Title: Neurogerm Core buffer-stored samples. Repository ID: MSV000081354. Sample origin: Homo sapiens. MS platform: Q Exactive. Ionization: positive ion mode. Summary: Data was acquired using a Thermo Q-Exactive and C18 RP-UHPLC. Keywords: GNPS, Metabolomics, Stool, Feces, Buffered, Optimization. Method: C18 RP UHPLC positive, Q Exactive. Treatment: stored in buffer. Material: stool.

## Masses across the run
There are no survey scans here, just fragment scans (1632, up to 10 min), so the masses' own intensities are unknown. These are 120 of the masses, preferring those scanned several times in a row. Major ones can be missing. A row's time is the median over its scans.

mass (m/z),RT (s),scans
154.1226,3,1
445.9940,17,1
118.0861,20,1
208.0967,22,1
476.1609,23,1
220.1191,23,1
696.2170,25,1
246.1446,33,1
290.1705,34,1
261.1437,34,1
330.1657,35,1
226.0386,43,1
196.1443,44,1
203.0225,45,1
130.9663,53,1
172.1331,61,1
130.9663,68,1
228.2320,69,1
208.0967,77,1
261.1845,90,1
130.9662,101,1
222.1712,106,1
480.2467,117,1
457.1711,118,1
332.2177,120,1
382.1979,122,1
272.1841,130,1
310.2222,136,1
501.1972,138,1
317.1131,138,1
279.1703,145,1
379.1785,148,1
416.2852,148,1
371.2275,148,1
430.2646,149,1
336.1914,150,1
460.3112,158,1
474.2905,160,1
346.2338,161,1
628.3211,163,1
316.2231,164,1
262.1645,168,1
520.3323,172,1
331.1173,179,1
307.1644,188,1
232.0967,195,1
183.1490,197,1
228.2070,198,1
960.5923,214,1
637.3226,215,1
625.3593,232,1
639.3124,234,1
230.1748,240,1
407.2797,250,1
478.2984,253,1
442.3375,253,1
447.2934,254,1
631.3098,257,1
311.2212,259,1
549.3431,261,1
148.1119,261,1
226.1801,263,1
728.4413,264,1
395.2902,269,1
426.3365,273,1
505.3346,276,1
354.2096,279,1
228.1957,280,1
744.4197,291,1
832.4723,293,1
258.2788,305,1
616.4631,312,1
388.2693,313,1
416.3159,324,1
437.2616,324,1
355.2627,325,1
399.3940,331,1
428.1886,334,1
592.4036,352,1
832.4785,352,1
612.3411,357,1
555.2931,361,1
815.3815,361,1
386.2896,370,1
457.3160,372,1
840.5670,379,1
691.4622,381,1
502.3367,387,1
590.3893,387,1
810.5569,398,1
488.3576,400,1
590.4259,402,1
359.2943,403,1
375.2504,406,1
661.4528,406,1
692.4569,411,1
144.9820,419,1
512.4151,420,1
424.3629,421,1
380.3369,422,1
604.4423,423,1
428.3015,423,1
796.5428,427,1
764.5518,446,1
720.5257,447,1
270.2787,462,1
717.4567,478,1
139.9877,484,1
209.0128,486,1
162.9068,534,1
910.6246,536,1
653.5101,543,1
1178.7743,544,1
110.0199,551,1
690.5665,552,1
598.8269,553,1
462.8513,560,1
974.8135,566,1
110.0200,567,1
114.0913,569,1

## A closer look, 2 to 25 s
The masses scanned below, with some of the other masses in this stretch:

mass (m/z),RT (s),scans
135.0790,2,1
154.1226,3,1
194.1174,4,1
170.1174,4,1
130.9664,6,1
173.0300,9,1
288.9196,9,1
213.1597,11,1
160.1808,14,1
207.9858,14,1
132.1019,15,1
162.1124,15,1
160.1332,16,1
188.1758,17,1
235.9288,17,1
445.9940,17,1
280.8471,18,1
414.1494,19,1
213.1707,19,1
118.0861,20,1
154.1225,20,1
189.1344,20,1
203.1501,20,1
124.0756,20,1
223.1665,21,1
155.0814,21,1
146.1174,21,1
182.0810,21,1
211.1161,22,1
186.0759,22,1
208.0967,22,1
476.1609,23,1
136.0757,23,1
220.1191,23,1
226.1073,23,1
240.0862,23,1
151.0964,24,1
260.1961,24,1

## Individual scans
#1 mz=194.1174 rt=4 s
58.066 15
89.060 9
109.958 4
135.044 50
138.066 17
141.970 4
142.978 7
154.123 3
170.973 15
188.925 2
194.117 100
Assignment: Composition C11H16NO2+; not identified further. Estimated probability 0.99.
Peak formulas, by exact mass: m/z 58.066 C3H8N+ (C8H8O2 lost); m/z 135.044 C8H7O2+ (C3H9N lost); m/z 194.117 precursor
Structure candidates, most likely first: 6% 4-[2-(methylamino)propyl]benzoic acid, CNC(C)Cc1ccc(C(=O)O)cc1 as [M+H]+; 6% 3,4-Methylenedioxy-N-methylamphetamine (MDMA), CNC(C)Cc1ccc2c(c1)OCO2 as [M+H]+; 5% (4-carboxyphenyl)methyl-trimethylazanium, C[N+](C)(C)Cc1ccc(C(=O)O)cc1 as [M]+; 83% something else

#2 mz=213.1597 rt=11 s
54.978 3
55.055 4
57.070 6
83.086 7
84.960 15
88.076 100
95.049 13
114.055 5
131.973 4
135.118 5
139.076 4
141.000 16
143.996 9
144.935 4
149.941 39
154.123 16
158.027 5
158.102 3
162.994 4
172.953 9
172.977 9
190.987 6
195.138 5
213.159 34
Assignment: Ion C11H21N2O2+, likely [M+H]+ of C11H20N2O2; structure open. Estimated probability 0.93.
Peak formulas, by exact mass: m/z 57.070 C4H9+ (C7H12N2O2 lost); m/z 83.086 C6H11+ (C5H10N2O2 lost); m/z 88.076 C4H10NO+ (C7H11NO lost); m/z 95.049 C6H7O+ (C5H14N2O lost); m/z 114.055 C5H8NO2+ (C6H13N lost); m/z 135.118 C10H15+ (CH6N2O2 lost); m/z 154.123 C9H16NO+ (C2H5NO lost); m/z 213.159 precursor

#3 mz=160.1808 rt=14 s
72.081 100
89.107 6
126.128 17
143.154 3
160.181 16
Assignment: Composition C8H22N3+; not identified further. Estimated probability 1.00. Likely class: Organonitrogen compounds.
Peak formulas, by exact mass: m/z 72.081 C4H10N+ (C4H12N2 lost); m/z 89.107 C4H13N2+ (C4H9N lost); m/z 160.181 precursor

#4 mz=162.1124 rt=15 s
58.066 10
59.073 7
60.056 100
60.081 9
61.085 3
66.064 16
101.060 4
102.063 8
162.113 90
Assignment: Composition C7H16NO3+; not identified further. Estimated probability 0.94.
Peak formulas, by exact mass: m/z 58.066 C3H8N+ (C4H8O3 lost); m/z 60.081 C3H10N+ (C4H6O3 lost); m/z 101.060 C5H9O2+ (C2H7NO lost); m/z 162.113 precursor

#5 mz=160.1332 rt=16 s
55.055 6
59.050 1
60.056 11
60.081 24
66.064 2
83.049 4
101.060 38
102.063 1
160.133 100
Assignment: Composition C8H18NO2+; not identified further. Estimated probability 1.00.
Peak formulas, by exact mass: m/z 55.055 C4H7+ (C4H11NO2 lost); m/z 60.081 C3H10N+ (C5H8O2 lost); m/z 83.049 C5H7O+; m/z 101.060 C5H9O2+ (C3H9N lost); m/z 160.133 precursor

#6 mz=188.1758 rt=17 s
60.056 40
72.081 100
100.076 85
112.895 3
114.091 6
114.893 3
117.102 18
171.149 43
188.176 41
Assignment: [M+H]+ of N1-Acetylspermidine (C9H21N3O); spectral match. CC(=O)NCCCNCCCCN.
Peak formulas, by exact mass: m/z 72.081 C4H10N+ (*CCCCN); m/z 100.076 C5H10NO+ (*CCCNC(C)=O); m/z 114.091 C6H12NO+ (C3H10N2 lost); m/z 117.102 C5H13N2O+ (*NCCCNC(C)=O); m/z 171.149 C9H19N2O+ (NH3 lost); m/z 188.176 precursor

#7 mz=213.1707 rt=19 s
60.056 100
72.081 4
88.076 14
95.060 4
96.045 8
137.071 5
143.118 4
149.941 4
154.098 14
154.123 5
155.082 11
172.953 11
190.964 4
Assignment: Mass differences fit C3H9N to 154.098. Small ions: 154.098 C7H12N3O+, 96.045 C5H6NO+, 88.076 C4H10NO+. Formula candidates: C10H21N4O+ 0.42.

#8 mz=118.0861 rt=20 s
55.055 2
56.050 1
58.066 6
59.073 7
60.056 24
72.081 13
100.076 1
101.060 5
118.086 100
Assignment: Composition C5H12NO2+; not identified further. Estimated probability 1.00. Likely class: Carboxylic acids and derivatives.
Peak formulas, by exact mass: m/z 55.055 C4H7+ (CH5NO2 lost); m/z 56.050 C3H6N+ (C2H6O2 lost); m/z 58.066 C3H8N+ (C2H4O2 lost); m/z 72.081 C4H10N+ (CH2O2 lost); m/z 100.076 C5H10NO+ (H2O lost); m/z 101.060 C5H9O2+ (NH3 lost); m/z 118.086 precursor

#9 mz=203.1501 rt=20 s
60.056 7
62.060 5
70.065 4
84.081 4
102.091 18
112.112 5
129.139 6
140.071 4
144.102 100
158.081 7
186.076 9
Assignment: Ion C8H19N4O2+, likely [M+H]+ of C8H18N4O2; structure open. Estimated probability 0.85.
Peak formulas, by exact mass: m/z 62.060 C2H8NO+ (C6H11N3O lost); m/z 102.091 C5H12NO+ (C3H7N3O lost); m/z 112.112 C7H14N+ (CH5N3O2 lost); m/z 129.139 C7H17N2+ (CH2N2O2 lost); m/z 144.102 C7H14NO2+ (CH5N3 lost)
Structure candidates for C8H18N4O2 [M+H]+, most likely first: 46% Arginine ethyl ester, CCOC(=O)C(N)CCCNC(=N)N; 6% 5-(diaminomethylideneamino)-N-(2-hydroxyethyl)pentanamide, NC(N)=NCCCCC(=O)NCCO; 48% something else

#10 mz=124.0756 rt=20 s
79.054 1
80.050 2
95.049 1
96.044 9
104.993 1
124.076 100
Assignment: Ion C7H10NO+, likely [M+H]+ of C7H9NO; structure open. Estimated probability 0.92.
Peak formulas, by exact mass: m/z 79.054 C6H7+ (CH3NO lost); m/z 80.050 C5H6N+ (C2H4O lost); m/z 95.049 C6H7O+ (CH3N lost); m/z 96.044 C5H6NO+ (C2H4 lost); m/z 124.076 precursor

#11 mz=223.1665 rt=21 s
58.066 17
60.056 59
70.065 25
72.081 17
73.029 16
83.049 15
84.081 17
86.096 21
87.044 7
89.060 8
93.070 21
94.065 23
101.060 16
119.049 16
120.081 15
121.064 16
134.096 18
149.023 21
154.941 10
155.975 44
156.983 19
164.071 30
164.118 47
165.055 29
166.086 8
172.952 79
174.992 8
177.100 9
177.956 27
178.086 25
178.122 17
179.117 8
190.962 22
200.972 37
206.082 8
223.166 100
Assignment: Small ions: 164.118 C9H14N3+, 101.060 C5H9O2+, 89.060 C4H9O2+, 87.044 C4H7O2+, 86.096 C5H12N+, 73.029 C3H5O2+, 72.081 C4H10N+, 58.066 C3H8N+. Often a marker: 86.096 (leucine or isoleucine immonium); isomers are possible.

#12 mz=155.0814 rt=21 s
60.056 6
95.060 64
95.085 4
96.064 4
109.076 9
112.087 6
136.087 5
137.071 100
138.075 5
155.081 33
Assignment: Ion C7H11N2O2+, likely [M+H]+ of C7H10N2O2; structure open. Estimated probability 0.95.
Peak formulas, by exact mass: m/z 95.060 C5H7N2+ (C2H4O2 lost); m/z 109.076 C6H9N2+ (CH2O2 lost); m/z 137.071 C7H9N2O+ (H2O lost); m/z 155.081 precursor

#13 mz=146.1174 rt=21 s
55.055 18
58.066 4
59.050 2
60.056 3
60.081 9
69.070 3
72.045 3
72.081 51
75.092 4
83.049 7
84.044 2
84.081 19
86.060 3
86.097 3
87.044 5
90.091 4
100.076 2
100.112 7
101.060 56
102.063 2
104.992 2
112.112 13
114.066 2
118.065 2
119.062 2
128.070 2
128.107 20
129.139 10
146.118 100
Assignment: Composition C7H16NO2+; not identified further. Estimated probability 1.00.
Peak formulas, by exact mass: m/z 55.055 C4H7+ (C3H9NO2 lost); m/z 58.066 C3H8N+ (C4H8O2 lost); m/z 60.081 C3H10N+ (C4H6O2 lost); m/z 69.070 C5H9+ (C2H7NO2 lost); m/z 72.045 C3H6NO+ (C4H10O lost); m/z 72.081 C4H10N+ (C3H6O2 lost); m/z 83.049 C5H7O+; m/z 84.081 C5H10N+ (C2H6O2 lost); m/z 86.060 C4H8NO+ (C3H8O lost); m/z 86.097 C5H12N+ (C2H4O2 lost); m/z 87.044 C4H7O2+ (C3H9N lost); m/z 90.091 C4H12NO+ (C3H4O lost); m/z 100.112 C6H14N+ (CH2O2 lost); m/z 101.060 C5H9O2+ (C2H7N lost); m/z 128.107 C7H14NO+ (H2O lost); m/z 146.118 precursor

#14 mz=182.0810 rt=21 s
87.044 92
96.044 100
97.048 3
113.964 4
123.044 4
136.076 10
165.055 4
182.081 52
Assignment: Composition C9H12NO3+; not identified further. Estimated probability 1.00.
Peak formulas, by exact mass: m/z 87.044 C4H7O2+ (C5H5NO lost); m/z 96.044 C5H6NO+ (C4H6O2 lost); m/z 136.076 C8H10NO+ (CH2O2 lost); m/z 182.081 precursor
Structure candidates for C9H11NO3 [M+H]+, most likely first: 6% 4-(4-oxo-1-pyridinyl)butanoic acid, O=C(O)CCCn1ccc(=O)cc1; 4% 4-(2-oxo-1-pyridinyl)butanoic acid, O=C(O)CCCn1ccccc1=O; 4% O=C([O-])CCC[n+]1cccc(O)c1 (in silico); 86% something else

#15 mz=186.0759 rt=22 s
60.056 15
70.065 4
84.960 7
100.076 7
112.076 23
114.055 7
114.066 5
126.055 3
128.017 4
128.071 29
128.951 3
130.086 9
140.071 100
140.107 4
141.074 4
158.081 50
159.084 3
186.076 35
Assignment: Composition C8H12NO4+; not identified further. Estimated probability 1.00.
Peak formulas, by exact mass: m/z 100.076 C5H10NO+ (C3H2O3 lost); m/z 112.076 C6H10NO+ (C2H2O3 lost); m/z 114.055 C5H8NO2+ (C3H4O2 lost); m/z 128.071 C6H10NO2+ (C2H2O2 lost); m/z 130.086 C6H12NO2+ (C2O2 lost); m/z 140.071 C7H10NO2+ (CH2O2 lost); m/z 158.081 C7H12NO3+ (CO lost); m/z 186.076 precursor

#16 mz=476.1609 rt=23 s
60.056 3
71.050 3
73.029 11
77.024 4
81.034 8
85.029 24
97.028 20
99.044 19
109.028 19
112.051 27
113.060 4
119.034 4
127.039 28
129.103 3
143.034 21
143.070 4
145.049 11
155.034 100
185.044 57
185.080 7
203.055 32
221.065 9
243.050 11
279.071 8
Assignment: Small ions: 155.034 C7H7O4+, 145.049 C6H9O4+, 143.034 C6H7O4+, 127.039 C6H7O3+, 112.051 C4H6N3O+, 109.028 C6H5O2+, 99.044 C5H7O2+, 97.028 C5H5O2+, 85.029 C4H5O2+, 81.034 C5H5O+, 73.029 C3H5O2+.

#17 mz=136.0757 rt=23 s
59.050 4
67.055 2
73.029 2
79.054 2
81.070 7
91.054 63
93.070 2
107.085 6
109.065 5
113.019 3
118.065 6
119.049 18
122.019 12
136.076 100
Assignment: Composition C8H10NO+; not identified further. Estimated probability 1.00.
Peak formulas, by exact mass: m/z 59.050 C3H7O+ (C5H3N lost); m/z 81.070 C6H9+ (C2HNO lost); m/z 91.054 C7H7+ (CH3NO lost); m/z 109.065 C7H9O+ (HCN lost); m/z 118.065 C8H8N+ (H2O lost); m/z 119.049 C8H7O+ (NH3 lost); m/z 136.076 precursor

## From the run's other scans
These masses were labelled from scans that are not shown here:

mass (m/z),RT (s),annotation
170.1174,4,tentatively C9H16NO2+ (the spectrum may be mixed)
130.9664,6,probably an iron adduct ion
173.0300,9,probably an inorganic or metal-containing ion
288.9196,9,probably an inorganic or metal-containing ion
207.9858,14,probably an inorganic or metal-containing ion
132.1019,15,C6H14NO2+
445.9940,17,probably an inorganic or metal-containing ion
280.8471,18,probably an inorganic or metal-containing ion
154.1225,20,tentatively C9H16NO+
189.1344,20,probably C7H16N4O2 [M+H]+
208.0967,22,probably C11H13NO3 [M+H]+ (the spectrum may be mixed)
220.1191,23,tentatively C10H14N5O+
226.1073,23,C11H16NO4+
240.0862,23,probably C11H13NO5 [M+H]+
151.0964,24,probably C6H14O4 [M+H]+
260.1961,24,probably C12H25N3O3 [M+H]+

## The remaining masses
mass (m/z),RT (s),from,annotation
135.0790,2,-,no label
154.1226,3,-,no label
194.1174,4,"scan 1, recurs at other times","C11H16NO2+ (perhaps background, or a peak's tail)"
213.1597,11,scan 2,probably C11H20N2O2 [M+H]+
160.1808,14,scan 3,C8H22N3+
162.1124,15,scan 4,C7H16NO3+
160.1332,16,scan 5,C8H18NO2+
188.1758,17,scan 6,"putatively N1-Acetylspermidine, C9H21N3O [M+H]+"
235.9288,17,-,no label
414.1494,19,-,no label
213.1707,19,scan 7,no label
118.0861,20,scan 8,C5H12NO2+
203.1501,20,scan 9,probably C8H18N4O2 [M+H]+
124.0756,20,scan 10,probably C7H9NO [M+H]+
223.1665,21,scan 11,no label
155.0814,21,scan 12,probably C7H10N2O2 [M+H]+
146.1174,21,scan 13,C7H16NO2+
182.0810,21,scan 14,C9H12NO3+
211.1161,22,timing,probably [M+Na]+ of the molecule that gives 189.1344 (C7H16N4O2)
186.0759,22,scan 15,C8H12NO4+
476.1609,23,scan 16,no label
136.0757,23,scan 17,C8H10NO+

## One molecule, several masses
- At 20 s, 2 masses probably come from one molecule, C7H16N4O2: 189.1344 [M+H]+ and 211.1161 [M+Na]+.